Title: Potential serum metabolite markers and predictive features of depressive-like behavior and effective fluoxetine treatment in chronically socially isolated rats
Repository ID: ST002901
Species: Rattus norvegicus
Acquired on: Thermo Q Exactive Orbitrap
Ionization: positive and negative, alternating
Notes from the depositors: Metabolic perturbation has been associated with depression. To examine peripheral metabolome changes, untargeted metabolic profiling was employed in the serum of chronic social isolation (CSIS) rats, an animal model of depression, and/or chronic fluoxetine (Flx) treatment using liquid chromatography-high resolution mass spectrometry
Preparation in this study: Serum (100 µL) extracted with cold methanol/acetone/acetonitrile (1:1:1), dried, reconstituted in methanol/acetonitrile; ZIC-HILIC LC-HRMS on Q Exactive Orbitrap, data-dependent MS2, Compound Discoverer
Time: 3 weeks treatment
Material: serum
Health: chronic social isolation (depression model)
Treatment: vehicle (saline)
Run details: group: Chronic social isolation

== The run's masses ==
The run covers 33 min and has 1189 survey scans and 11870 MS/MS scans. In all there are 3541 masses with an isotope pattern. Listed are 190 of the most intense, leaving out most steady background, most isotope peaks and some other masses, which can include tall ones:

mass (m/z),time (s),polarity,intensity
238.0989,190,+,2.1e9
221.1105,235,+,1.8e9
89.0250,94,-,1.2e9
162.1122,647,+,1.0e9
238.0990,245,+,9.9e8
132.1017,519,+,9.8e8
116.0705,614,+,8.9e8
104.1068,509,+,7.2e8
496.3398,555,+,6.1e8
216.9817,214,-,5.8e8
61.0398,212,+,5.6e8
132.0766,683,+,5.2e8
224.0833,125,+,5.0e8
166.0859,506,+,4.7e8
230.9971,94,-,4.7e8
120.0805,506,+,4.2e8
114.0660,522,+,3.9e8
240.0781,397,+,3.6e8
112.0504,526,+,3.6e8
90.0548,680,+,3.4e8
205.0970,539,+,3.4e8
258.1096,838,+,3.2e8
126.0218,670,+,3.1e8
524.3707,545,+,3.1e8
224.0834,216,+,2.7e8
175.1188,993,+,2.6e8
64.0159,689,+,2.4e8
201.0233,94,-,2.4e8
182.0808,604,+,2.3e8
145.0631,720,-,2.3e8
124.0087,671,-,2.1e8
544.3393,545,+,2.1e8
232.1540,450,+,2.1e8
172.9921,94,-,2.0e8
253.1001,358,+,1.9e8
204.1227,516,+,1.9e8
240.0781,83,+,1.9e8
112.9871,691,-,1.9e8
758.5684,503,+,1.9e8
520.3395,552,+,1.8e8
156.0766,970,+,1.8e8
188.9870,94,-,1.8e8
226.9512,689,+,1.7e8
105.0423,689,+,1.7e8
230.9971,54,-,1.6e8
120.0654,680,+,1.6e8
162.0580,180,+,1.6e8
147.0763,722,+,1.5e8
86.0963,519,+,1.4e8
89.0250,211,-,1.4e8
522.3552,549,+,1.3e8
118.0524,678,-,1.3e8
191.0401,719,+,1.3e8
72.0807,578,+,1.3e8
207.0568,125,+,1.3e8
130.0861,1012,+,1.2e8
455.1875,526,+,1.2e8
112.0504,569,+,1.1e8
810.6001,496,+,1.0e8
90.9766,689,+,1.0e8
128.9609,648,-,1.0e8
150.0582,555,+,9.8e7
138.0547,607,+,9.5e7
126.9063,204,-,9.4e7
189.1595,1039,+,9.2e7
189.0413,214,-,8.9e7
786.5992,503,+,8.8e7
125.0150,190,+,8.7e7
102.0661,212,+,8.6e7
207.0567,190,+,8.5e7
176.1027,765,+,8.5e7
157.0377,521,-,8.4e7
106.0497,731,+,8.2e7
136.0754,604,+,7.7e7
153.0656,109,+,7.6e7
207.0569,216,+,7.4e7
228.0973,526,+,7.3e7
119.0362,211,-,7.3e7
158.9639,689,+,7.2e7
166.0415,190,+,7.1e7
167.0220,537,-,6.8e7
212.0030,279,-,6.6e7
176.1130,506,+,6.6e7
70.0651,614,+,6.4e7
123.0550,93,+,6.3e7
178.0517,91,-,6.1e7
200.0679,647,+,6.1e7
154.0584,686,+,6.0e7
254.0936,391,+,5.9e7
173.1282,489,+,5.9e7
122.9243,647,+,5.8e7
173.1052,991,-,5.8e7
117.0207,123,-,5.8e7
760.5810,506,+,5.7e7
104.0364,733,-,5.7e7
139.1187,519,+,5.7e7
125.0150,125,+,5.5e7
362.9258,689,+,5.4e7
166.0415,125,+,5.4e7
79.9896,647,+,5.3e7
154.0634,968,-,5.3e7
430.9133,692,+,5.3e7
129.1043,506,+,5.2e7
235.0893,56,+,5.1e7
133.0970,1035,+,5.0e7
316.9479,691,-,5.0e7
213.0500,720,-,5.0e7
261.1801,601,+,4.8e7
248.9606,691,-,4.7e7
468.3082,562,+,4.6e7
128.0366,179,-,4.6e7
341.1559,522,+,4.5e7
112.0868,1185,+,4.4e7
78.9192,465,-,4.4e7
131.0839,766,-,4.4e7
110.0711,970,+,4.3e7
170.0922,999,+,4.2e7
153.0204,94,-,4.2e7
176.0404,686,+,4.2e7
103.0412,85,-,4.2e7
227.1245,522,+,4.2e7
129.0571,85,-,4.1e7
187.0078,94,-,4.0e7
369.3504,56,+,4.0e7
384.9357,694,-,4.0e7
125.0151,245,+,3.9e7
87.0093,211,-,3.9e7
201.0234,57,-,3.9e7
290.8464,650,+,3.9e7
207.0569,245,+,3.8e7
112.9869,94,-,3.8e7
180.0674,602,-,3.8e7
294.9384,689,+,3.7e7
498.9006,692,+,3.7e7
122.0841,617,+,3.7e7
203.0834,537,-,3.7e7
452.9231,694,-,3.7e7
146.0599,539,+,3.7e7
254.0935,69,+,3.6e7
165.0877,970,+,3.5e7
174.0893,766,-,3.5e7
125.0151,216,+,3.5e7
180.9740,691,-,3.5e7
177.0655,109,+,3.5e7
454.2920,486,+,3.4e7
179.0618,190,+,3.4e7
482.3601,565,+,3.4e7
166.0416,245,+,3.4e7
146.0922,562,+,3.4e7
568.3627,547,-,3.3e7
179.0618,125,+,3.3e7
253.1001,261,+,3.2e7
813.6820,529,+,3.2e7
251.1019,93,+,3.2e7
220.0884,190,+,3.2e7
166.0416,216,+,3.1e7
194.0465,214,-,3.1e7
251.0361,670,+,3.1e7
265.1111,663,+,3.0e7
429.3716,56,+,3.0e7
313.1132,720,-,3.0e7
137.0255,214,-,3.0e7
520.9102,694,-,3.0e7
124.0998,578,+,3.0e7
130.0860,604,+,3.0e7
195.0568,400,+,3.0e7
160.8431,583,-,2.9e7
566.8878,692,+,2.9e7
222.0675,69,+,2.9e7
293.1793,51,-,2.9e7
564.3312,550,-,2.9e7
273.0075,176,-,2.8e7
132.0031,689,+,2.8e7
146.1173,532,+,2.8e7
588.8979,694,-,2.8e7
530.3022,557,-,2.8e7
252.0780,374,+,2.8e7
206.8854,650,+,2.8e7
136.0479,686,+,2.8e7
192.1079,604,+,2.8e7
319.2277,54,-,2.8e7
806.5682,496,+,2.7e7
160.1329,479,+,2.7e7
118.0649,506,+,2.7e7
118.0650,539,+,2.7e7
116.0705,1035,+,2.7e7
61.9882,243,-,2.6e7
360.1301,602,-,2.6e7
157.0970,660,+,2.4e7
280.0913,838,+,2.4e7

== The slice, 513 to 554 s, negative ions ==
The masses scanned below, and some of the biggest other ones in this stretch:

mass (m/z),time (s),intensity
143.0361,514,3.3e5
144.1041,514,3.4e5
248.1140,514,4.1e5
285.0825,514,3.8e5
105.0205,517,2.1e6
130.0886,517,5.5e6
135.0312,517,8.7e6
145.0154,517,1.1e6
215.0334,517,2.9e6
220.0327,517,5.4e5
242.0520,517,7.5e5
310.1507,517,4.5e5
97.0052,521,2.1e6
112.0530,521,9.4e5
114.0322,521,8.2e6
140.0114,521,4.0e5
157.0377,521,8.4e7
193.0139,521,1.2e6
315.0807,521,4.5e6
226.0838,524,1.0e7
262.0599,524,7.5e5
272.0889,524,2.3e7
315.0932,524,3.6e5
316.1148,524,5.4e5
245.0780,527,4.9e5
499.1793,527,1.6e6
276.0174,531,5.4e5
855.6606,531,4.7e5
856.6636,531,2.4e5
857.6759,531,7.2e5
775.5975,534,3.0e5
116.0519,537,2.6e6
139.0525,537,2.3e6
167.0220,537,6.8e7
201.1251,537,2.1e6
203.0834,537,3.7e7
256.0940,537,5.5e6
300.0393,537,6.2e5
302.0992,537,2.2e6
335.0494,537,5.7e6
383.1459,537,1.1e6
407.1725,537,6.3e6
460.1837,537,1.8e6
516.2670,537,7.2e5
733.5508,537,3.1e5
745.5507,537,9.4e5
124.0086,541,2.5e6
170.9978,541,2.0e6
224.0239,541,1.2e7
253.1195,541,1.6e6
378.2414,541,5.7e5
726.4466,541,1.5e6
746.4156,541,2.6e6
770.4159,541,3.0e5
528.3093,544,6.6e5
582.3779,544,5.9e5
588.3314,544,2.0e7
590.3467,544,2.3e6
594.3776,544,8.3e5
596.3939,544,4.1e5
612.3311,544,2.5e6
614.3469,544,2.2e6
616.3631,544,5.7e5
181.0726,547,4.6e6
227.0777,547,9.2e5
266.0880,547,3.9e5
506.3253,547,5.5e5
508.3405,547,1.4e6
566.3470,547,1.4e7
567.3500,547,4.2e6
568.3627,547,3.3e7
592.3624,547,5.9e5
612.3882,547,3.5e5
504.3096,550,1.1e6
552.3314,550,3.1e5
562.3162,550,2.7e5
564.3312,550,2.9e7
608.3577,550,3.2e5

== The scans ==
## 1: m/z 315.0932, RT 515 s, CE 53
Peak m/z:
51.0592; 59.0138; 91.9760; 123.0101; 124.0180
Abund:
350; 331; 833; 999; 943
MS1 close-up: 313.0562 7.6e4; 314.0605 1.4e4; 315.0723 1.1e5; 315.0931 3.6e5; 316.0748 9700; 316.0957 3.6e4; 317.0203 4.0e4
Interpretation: Ion formula probably C10H19O11-. This ion alone may not settle the call.
Annotated peaks: 124.0180 C6H4O3-•; 59.0138 C2H3O2-

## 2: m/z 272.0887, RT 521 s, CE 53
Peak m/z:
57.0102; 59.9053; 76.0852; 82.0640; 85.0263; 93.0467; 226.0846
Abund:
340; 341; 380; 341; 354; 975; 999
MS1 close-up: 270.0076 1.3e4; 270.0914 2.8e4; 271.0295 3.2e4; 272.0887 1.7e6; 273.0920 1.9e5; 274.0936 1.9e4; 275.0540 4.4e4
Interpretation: Ion formula probably C10H14N3O6-.
Annotated peaks: 226.0846 C9H12N3O4- (loss of CH2O2); 93.0467 C5H5N2-

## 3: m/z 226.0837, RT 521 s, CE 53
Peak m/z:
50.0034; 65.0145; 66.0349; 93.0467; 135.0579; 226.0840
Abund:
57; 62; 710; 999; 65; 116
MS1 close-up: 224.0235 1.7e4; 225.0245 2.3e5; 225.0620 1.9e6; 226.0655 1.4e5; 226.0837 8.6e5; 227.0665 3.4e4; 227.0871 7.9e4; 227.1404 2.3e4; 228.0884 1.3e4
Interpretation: Appears at about the same time as scan 2, and the two masses fit one molecule, C9H13N3O4, as [M+HCOO]- there and [M-H]- here. Likely Deoxycytidine, N=c1ccn(C2CC(O)C(CO)O2)c(O)n1 (C9H13N3O4, [M-H]-). Class: Pyrimidine nucleosides.
Annotated peaks: 226.0840 precursor; 93.0467 C5H5N2-; 66.0349 C4H4N-; 65.0145 C3HN2-; 50.0034 C3N-
Candidates for C9H13N3O4 [M-H]-, with the chance of each: Deoxycytidine, N=c1ccn(C2CC(O)C(CO)O2)c(O)n1 (89%); not listed (11%)

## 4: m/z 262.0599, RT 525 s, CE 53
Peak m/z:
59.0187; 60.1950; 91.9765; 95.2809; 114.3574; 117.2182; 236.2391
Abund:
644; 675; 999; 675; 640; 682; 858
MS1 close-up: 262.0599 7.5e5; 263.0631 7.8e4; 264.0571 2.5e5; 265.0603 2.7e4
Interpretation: Elutes with scan 3, and together they fit one molecule, C9H13N3O4, as [M-H]- there and [M+Cl]- here. So this ion is probably C9H13ClN3O4-.

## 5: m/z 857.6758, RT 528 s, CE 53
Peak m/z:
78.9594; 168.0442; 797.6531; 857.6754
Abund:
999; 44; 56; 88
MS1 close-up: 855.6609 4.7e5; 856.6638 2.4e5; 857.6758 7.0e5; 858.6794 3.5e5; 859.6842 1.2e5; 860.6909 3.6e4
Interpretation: [M+HCOO]- of SM 42:2;O2, C47H93N2O6P.
Annotated peaks: 857.6754 precursor; 168.0442 C4H11NO4P-; 78.9594 O3P-

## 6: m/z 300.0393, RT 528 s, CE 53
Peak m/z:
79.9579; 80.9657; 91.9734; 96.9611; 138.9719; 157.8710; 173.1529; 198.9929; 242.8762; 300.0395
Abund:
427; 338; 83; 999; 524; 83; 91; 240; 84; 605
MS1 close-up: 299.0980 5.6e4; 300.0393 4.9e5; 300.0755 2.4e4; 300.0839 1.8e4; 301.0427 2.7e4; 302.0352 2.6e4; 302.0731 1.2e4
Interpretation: C8H14NO9S-; most likely C8H15NO9S as [M-H]-. No structure assigned. Class: Organooxygen compounds.
Annotated peaks: 300.0395 precursor; 198.9929 C4H7O7S-; 138.9719 C2H3O5S-; 96.9611 HO4S-; 80.9657 HO3S-
Candidates for C8H15NO9S [M-H]-, with the chance of each: N-Acetylglucosamine 6-sulfate, CC(=O)NC1C(O)OC(COS(=O)(=O)O)C(O)C1O (42%); CC(=O)NC1C(O)OC(CO)C(OS(=O)(=O)O)C1O (23%); N-acetyl-d-galactosamine 4-sulfate, CC(=O)NC(C=O)C(O)C(OS(=O)(=O)O)C(O)CO (5%); N-Acetylgalactosamine 6-sulfate, CC(=O)NC(C=O)C(O)C(O)C(O)COS(=O)(=O)O (5%); not listed (25%)

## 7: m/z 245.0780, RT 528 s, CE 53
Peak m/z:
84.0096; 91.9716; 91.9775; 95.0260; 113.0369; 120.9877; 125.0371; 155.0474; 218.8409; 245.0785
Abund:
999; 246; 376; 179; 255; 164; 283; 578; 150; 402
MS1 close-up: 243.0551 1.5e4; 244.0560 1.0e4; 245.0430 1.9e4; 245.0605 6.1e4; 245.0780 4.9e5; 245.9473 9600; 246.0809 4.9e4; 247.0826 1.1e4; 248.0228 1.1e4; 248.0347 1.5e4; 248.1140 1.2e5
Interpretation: Tentatively 5,6-Dihydrouridine, O=C1CCN(C2OC(CO)C(O)C2O)C(=O)N1 (C9H14N2O6, [M-H]-). This scan alone may not settle the call.
Annotated peaks: 245.0785 precursor; 155.0474 C6H7N2O3- (loss of C3H6O3); 113.0369 C4H5N2O2-; 95.0260 C4H3N2O-; 84.0096 C3H2NO2-
Candidates for C9H14N2O6 [M-H]-, with the chance of each: 5,6-Dihydrouridine, O=C1CCN(C2OC(CO)C(O)C2O)C(=O)N1 (59%); not listed (41%)

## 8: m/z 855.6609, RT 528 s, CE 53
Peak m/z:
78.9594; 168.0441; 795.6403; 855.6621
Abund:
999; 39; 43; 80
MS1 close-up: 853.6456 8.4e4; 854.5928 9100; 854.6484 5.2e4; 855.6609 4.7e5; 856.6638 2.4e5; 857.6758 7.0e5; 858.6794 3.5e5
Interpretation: [M+HCOO]- of SM 42:3;O2, C47H91N2O6P.
Annotated peaks: 855.6621 precursor; 795.6403 C46H88N2O6P- (loss of C2H4O2); 78.9594 O3P-

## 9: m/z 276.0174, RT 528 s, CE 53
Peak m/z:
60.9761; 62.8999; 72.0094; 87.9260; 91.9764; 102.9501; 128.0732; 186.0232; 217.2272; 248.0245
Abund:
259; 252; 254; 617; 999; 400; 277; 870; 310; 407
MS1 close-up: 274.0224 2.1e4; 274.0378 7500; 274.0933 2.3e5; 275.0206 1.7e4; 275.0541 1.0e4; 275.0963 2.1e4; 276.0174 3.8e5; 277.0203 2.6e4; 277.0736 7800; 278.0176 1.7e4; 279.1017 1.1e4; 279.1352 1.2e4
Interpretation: Probably not a sample metabolite as such: iron adduct ion, FeC8H14NO6-.

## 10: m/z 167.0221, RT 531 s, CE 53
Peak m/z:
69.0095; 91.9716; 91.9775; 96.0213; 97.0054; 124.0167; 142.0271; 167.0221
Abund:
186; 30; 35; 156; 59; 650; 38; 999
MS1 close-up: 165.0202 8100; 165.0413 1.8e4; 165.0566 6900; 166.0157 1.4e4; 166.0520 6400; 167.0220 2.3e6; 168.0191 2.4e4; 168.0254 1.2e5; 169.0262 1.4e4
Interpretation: Precursor loses HNCO to 124.0167.

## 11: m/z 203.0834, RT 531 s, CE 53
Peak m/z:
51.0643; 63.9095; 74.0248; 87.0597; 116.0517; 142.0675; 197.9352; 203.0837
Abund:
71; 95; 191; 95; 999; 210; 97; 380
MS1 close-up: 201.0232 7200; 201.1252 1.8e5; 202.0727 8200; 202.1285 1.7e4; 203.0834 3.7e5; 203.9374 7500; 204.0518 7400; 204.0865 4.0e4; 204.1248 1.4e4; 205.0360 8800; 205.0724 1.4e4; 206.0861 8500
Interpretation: Best structure, with high confidence: Tryptophan, NC(Cc1c[nH]c2ccccc12)C(=O)O (C11H12N2O2, [M-H]-). Class: Indoles and derivatives.
Annotated peaks: 203.0837 precursor; 142.0675 C10H8N- (loss of CH3NO2); 116.0517 C8H6N- (piece *c1c[nH]c2ccccc12); 74.0248 C2H4NO2- glycinate
Candidates for C11H12N2O2 [M-H]-, with the chance of each: Tryptophan, NC(Cc1c[nH]c2ccccc12)C(=O)O (93%); not listed (7%)

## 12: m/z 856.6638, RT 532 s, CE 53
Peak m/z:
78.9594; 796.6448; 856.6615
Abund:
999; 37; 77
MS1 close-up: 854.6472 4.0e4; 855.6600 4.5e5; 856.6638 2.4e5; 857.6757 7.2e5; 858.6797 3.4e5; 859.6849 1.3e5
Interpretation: Probably SM 42:3;O2, C47H91N2O6P, as [M+HCOO]-. What was isolated is the M+1 isotope of that ion.

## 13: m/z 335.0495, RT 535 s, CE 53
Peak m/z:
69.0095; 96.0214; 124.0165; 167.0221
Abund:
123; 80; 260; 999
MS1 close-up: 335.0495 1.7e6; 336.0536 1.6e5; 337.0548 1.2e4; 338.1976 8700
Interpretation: Ion formula C10H7N8O6-; adduct and structure open.
Annotated peaks: 167.0221 C5H3N4O3-; 124.0165 C4H2N3O2-; 96.0214 C3H2N3O-; 69.0095 C2HN2O-

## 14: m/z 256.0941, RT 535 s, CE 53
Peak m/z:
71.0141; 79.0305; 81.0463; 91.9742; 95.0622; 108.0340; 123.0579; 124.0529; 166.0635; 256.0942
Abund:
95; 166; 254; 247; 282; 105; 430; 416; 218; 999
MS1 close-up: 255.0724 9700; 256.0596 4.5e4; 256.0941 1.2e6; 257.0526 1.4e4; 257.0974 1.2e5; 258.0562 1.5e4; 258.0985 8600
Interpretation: Tentatively 5-Methylcytidine, Cc1cn(C2OC(CO)C(O)C2O)c(=O)nc1N (C10H15N3O5, [M-H]-). Class: Pyrimidine nucleosides.
Annotated peaks: 256.0942 precursor; 166.0635 C7H8N3O2- (loss of C3H6O3); 124.0529 C5H6N3O-; 108.0340 C5H4N2O-•; 95.0622 C5H7N2-; 81.0463 C4H5N2-; 79.0305 C4H3N2-; 71.0141 C3H3O2-
Candidates for C10H15N3O5 [M-H]-, with the chance of each: 5-Methylcytidine, Cc1cn(C2OC(CO)C(O)C2O)c(=O)nc1N (67%); Cc1cn(C2OCC(O)C(O)C2O)c(=O)nc1N (5%); not listed (28%)

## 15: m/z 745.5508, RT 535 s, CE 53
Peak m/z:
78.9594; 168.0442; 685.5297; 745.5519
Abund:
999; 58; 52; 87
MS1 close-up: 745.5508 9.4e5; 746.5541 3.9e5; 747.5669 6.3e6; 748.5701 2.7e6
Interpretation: C40H78N2O8P-; most likely C39H77N2O6P as [M+HCOO]-. No structure assigned. Class: Sphingolipids.
Annotated peaks: 745.5519 precursor; 685.5297 C38H74N2O6P- (loss of C2H4O2); 168.0442 C4H11NO4P-; 78.9594 O3P-

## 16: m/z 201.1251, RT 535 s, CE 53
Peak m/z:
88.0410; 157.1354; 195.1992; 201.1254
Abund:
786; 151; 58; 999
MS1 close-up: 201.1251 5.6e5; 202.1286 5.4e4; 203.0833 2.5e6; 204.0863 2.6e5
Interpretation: Ion formula probably C9H17N2O3-. Class: Carboxylic acids and derivatives. Possibly formed in the source.
Annotated peaks: 201.1254 precursor; 157.1354 C8H17N2O- (loss of CO2); 88.0410 C3H6NO2-

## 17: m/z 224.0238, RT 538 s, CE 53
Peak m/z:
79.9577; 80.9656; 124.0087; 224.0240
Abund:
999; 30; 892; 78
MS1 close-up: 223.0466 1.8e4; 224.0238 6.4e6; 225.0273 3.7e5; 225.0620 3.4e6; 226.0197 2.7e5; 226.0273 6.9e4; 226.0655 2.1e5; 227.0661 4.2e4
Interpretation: Probably not a sample metabolite as such: calcium adduct ion, CaC8H10NO4-.

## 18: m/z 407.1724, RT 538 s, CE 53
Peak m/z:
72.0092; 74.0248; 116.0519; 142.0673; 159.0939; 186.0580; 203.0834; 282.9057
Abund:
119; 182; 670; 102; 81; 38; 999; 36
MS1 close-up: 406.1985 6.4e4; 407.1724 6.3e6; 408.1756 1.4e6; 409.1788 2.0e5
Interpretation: Appears at about the same time as scan 11, and the two masses fit one molecule, C11H12N2O2, as [M-H]- there and [2M-H]- here. So this ion is probably C22H23N4O4-.
Annotated peaks: 203.0834 C11H11N2O2-; 159.0939 C10H11N2-; 142.0673 C10H8N-; 116.0519 C8H6N-; 74.0248 C2H4NO2-; 72.0092 C2H2NO2-

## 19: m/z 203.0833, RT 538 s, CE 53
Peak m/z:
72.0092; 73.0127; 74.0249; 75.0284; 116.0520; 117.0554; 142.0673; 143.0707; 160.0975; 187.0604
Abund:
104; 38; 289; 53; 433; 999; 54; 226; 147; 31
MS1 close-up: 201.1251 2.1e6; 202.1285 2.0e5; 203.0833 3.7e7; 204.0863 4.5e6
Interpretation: No annotation.

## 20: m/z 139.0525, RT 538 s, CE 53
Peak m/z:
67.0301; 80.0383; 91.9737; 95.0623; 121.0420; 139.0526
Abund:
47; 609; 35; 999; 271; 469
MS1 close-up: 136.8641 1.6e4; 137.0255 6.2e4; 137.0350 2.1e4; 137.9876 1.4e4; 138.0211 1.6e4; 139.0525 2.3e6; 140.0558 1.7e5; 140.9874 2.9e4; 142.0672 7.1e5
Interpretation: Precursor loses H2O to 121.0420, CO2 to 95.0623.

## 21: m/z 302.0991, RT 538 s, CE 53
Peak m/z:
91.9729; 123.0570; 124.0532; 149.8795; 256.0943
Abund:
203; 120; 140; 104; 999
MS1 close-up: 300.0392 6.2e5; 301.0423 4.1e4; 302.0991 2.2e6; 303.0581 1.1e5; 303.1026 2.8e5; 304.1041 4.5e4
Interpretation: Elutes with scan 14, and the two masses fit one molecule, C10H15N3O5, as [M-H]- there and [M+HCOO]- here. That would make the ion C11H16N3O7-.
Annotated peaks: 256.0943 C10H14N3O5- (loss of CH2O2); 124.0532 C7H8O2-•; 123.0570 C6H7N2O-

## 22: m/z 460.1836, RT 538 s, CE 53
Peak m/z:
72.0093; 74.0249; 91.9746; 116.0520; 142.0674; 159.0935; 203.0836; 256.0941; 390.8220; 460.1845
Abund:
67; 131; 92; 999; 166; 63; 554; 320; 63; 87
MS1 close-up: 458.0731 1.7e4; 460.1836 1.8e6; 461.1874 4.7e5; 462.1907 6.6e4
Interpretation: Unknown.

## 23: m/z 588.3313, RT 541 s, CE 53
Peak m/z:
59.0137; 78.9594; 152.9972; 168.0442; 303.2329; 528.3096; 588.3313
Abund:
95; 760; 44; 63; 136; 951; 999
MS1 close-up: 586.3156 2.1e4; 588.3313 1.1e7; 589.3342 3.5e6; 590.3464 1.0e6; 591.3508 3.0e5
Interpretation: LPC 20:4, C28H50NO7P, [M+HCOO]-; lysophosphatidylcholine by its class-specific fragments. Double-bond position and branching are not determined.
Annotated peaks: 588.3313 precursor; 528.3096 C27H47NO7P- (loss of C2H4O2); 303.2329 C20H31O2-; 168.0442 C4H11NO4P-; 152.9972 C3H6O5P-; 78.9594 O3P-; 59.0137 C2H3O2-

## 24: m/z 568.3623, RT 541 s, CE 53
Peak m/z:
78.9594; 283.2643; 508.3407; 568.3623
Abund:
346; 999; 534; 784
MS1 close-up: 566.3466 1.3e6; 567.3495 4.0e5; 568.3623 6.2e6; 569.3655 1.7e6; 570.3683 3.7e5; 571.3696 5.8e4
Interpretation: Fragments are those of a lysophosphatidylcholine. Mass fits LPC 18:0, C26H54NO7P, as [M+HCOO]-.
Annotated peaks: 568.3623 precursor; 283.2643 C18H35O2-; 78.9594 O3P-

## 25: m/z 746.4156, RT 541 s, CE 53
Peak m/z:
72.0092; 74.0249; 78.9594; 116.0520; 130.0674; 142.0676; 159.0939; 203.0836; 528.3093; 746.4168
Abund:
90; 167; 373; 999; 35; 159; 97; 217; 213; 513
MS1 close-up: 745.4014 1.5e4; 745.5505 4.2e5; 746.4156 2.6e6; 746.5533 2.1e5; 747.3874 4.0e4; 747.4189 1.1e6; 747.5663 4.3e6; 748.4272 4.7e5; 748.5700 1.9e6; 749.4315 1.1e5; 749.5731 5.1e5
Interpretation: Unknown.

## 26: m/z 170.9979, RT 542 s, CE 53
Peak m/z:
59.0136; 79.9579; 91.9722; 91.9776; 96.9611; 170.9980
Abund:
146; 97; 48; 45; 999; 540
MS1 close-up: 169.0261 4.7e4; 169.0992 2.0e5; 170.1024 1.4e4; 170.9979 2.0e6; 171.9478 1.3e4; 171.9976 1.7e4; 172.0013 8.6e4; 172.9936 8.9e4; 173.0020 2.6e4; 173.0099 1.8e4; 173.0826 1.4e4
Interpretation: Ion formula probably C3H7O6S-.
Annotated peaks: 170.9980 precursor; 96.9611 HO4S- (loss of C3H6O2); 59.0136 C2H3O2-

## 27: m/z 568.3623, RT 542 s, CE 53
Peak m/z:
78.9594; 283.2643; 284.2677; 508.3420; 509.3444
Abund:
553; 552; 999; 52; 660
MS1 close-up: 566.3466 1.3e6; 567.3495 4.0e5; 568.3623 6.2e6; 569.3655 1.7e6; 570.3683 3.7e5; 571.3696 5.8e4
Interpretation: [M+HCOO]- of LPC 18:0, C26H54NO7P (rule-based lipid annotation).
Annotated peaks: 508.3420 C25H51NO7P- (loss of C2H4O2); 283.2643 C18H35O2-; 78.9594 O3P-

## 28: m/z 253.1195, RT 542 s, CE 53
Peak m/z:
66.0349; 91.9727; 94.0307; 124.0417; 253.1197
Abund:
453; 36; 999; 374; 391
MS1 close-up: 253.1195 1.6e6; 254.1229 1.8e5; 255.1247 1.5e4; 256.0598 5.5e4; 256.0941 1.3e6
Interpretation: Unassigned.

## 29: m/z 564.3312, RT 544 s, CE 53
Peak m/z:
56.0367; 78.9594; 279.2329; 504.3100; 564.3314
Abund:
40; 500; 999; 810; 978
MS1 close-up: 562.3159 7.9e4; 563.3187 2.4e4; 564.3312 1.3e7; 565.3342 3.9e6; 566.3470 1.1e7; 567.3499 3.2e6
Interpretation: lysophosphatidylcholine; LPC 18:2; C26H50NO7P; [M+HCOO]-.
Annotated peaks: 564.3314 precursor; 504.3100 C25H47NO7P- (loss of C2H4O2); 279.2329 C18H31O2-; 78.9594 O3P-

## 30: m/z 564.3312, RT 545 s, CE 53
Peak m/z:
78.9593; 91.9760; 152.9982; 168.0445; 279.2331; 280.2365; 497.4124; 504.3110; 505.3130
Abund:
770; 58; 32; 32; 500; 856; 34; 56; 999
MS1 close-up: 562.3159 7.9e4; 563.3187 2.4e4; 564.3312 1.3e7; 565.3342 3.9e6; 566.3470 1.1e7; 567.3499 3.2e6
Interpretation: Fragments are those of a lysophosphatidylcholine. Mass fits LPC 18:2, C26H50NO7P, as [M+HCOO]-.
Annotated peaks: 504.3110 C25H47NO7P- (loss of C2H4O2); 279.2331 C18H31O2-; 78.9593 O3P-

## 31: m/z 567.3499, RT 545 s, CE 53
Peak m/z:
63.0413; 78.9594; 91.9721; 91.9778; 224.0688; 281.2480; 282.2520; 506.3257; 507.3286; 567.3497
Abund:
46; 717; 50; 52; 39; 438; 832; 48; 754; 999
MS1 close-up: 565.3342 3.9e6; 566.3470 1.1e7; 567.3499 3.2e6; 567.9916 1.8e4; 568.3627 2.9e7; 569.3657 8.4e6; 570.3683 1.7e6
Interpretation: Ion formula probably C27H53NO9P-. What was isolated is the M+1 isotope of that ion.

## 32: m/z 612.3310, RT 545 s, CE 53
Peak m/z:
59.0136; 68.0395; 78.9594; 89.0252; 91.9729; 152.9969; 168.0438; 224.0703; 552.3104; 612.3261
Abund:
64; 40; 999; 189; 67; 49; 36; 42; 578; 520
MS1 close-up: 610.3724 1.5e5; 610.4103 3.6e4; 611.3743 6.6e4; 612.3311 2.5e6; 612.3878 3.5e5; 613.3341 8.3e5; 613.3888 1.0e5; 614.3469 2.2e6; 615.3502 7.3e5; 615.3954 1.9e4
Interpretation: Ranked ion formulas (unconfirmed): C31H51NO9P- 0.66. Top candidate: [M-H]- of C31H52NO9P. If C31H51NO9P-: assigned product ions: 552.3104 C29H47NO7P-, 224.0703 C7H15NO5P-, 152.9969 C3H6O5P-, 89.0252 C3H5O3-, 78.9594 O3P-, 59.0136 C2H3O2-.

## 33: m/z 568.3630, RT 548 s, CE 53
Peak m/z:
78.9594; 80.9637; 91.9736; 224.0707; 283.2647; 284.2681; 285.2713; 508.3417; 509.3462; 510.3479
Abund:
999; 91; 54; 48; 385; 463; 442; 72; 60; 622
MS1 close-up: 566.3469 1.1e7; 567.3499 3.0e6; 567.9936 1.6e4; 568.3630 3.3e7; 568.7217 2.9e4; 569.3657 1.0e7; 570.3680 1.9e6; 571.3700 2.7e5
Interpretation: Fragments are those of a lysophosphatidylcholine. Mass fits LPC 18:0, C26H54NO7P, as [M+HCOO]-.
Annotated peaks: 508.3417 C25H51NO7P- (loss of C2H4O2); 283.2647 C18H35O2-; 224.0707 C7H15NO5P-; 78.9594 O3P-

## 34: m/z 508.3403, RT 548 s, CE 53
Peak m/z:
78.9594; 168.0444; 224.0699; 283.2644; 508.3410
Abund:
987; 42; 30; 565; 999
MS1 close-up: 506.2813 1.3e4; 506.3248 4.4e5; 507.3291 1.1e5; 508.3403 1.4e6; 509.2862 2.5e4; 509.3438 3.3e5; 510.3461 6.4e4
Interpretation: Ion formula probably C25H51NO7P-. Class: Glycerophospholipids.
Annotated peaks: 508.3410 precursor; 283.2644 C18H35O2-; 168.0444 C4H11NO4P-; 78.9594 O3P-

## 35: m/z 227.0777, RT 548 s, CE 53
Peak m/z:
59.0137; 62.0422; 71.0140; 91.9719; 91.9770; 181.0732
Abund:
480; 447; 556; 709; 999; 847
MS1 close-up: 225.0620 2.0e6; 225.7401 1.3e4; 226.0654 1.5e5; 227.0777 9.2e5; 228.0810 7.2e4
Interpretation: Ion formula probably C7H15O8-. Some main peaks are unassigned, so the spectrum may be mixed.

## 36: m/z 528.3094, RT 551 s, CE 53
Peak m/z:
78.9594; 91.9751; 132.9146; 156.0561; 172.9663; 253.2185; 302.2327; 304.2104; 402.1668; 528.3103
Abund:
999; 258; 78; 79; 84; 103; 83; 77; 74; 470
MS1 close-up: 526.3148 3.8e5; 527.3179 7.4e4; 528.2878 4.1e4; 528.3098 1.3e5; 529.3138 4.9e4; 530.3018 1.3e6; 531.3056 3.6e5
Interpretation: Elutes with scan 23, which has this ion among its fragments, so it may be a piece formed before the scan. Going by this scan only: Ion formula probably C27H47NO7P-. This scan alone may not settle the call.
Annotated peaks: 528.3103 precursor; 253.2185 C16H29O2-; 78.9594 O3P-

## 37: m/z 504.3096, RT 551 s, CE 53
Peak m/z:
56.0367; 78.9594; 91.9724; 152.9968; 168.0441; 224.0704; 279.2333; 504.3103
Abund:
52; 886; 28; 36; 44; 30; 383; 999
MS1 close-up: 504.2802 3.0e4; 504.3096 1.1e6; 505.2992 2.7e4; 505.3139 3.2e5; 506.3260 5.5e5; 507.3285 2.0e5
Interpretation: Appears at about the same time as scan 29, which has this ion among its fragments, so it may be a piece formed before the scan. From this scan alone: Ion formula probably C25H47NO7P-.
Annotated peaks: 504.3103 precursor; 279.2333 C18H31O2-; 168.0441 C4H11NO4P-; 152.9968 C3H6O5P-; 78.9594 O3P-
Candidates for C25H48NO7P [M-H]-, with the chance of each: CCCCCC=CCC=CCCCCCCCC(=O)OCC(O)COP(=O)(O)OCCN(C)C (in silico) (15%); not listed (85%)

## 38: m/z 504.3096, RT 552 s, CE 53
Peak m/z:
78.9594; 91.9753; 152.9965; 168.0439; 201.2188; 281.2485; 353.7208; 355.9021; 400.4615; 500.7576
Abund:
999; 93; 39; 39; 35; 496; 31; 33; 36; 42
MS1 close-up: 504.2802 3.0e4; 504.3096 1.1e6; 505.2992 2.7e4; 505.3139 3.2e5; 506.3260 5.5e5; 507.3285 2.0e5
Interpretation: Appears at about the same time as scan 29, whose fragments include this mass, so it may be a piece formed before the scan. Going by this scan only: Ion formula C25H47NO7P-; adduct and structure open. This ion alone may not settle the call.
Annotated peaks: 281.2485 C18H33O2-; 78.9594 O3P-

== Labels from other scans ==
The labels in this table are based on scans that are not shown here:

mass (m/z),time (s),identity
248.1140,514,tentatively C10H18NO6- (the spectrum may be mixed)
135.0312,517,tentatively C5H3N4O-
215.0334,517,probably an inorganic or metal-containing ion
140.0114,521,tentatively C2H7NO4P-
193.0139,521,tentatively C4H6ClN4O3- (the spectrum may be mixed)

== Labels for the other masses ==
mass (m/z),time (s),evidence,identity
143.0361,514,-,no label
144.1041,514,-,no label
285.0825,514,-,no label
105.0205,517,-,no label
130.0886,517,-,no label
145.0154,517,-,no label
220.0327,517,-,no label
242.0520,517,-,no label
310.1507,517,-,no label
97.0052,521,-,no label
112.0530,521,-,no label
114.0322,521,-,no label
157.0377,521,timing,probably [M-H]- of the molecule that gives 193.0139 (tentatively C4H6N4O3)
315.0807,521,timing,probably [2M-H]- of the molecule that gives 193.0139 (tentatively C4H6N4O3)
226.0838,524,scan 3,"likely Deoxycytidine, C9H13N3O4 [M-H]-"
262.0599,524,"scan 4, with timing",probably [M+Cl]- of the molecule that gives 226.0838 (likely Deoxycytidine)
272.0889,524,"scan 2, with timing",probably [M+HCOO]- of the molecule that gives 226.0838 (likely Deoxycytidine)
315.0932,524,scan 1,tentatively C10H19O11-
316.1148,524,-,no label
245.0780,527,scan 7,"tentatively 5,6-Dihydrouridine, C9H14N2O6 [M-H]-"
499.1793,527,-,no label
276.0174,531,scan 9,probably an iron adduct ion
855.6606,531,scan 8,"SM 42:3;O2, C47H91N2O6P [M+HCOO]-"
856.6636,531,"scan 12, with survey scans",probably an isotope peak of 855.6606
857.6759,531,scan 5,"SM 42:2;O2, C47H93N2O6P [M+HCOO]-"
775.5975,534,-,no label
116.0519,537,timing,probably an in-source fragment of the molecule that gives 407.1725 (C22H23N4O4-)
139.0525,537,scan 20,no label
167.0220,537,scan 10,no label
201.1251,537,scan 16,tentatively C9H17N2O3-
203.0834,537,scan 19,no label
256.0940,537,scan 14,"tentatively 5-Methylcytidine, C10H15N3O5 [M-H]-"
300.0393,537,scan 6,probably C8H15NO9S [M-H]-
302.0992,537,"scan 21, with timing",probably [M+HCOO]- of the molecule that gives 256.0940 (tentatively 5-Methylcytidine)
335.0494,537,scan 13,C10H7N8O6-
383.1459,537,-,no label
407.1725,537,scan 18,C22H23N4O4-
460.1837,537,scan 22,no label
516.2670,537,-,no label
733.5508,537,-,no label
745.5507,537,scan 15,probably C39H77N2O6P [M+HCOO]-
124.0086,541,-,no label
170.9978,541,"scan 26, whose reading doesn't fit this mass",no label
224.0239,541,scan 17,probably a calcium adduct ion
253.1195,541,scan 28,no label
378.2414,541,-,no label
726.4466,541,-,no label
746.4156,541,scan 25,no label
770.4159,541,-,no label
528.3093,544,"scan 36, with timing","C27H47NO7P-, probably an in-source fragment of the molecule that gives 588.3314 (LPC 20:4)"
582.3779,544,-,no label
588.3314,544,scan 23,"LPC 20:4, C28H50NO7P [M+HCOO]-"
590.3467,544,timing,probably [M-H+HCOONa]- of the molecule that gives 568.3627 (LPC 18:0)
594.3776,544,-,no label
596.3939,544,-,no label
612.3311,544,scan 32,no label
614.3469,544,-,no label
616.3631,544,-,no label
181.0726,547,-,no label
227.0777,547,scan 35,tentatively C7H15O8- (the spectrum may be mixed)
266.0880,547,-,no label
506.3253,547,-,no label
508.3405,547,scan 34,tentatively C25H51NO7P-
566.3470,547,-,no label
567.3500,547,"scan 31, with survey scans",probably an isotope peak of 566.3470
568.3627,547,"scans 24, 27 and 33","LPC 18:0, C26H54NO7P [M+HCOO]-"
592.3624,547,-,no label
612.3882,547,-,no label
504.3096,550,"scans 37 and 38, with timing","C25H47NO7P-, probably an in-source fragment of the molecule that gives 564.3312 (LPC 18:2)"
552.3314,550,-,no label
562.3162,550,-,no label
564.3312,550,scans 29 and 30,"LPC 18:2, C26H50NO7P [M+HCOO]-"
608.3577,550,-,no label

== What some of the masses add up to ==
- At 521 s, 3 masses probably come from one molecule, C4H6N4O3: 193.0139 [M+Cl]-, 157.0377 [M-H]- and 315.0807 [2M-H]-.
- At 524 s, 3 masses probably come from one molecule, likely Deoxycytidine (C9H13N3O4): 226.0838 [M-H]-, 272.0889 [M+HCOO]- and 262.0599 [M+Cl]-.
- At 537 s, 2 masses probably come from one molecule, tentatively 5-Methylcytidine (C10H15N3O5): 256.0940 [M-H]- and 302.0992 [M+HCOO]-.
- At 544 s, 2 masses probably come from one molecule, LPC 20:4 (C28H50NO7P): 588.3314 [M+HCOO]- and 528.3093 fragment.
- At 547 s, 2 masses probably come from one molecule, LPC 18:0 (C26H54NO7P): 568.3627 [M+HCOO]- and 590.3467 [M-H+HCOONa]-.
- At 550 s, 2 masses probably come from one molecule, LPC 18:2 (C26H50NO7P): 564.3312 [M+HCOO]- and 504.3096 fragment.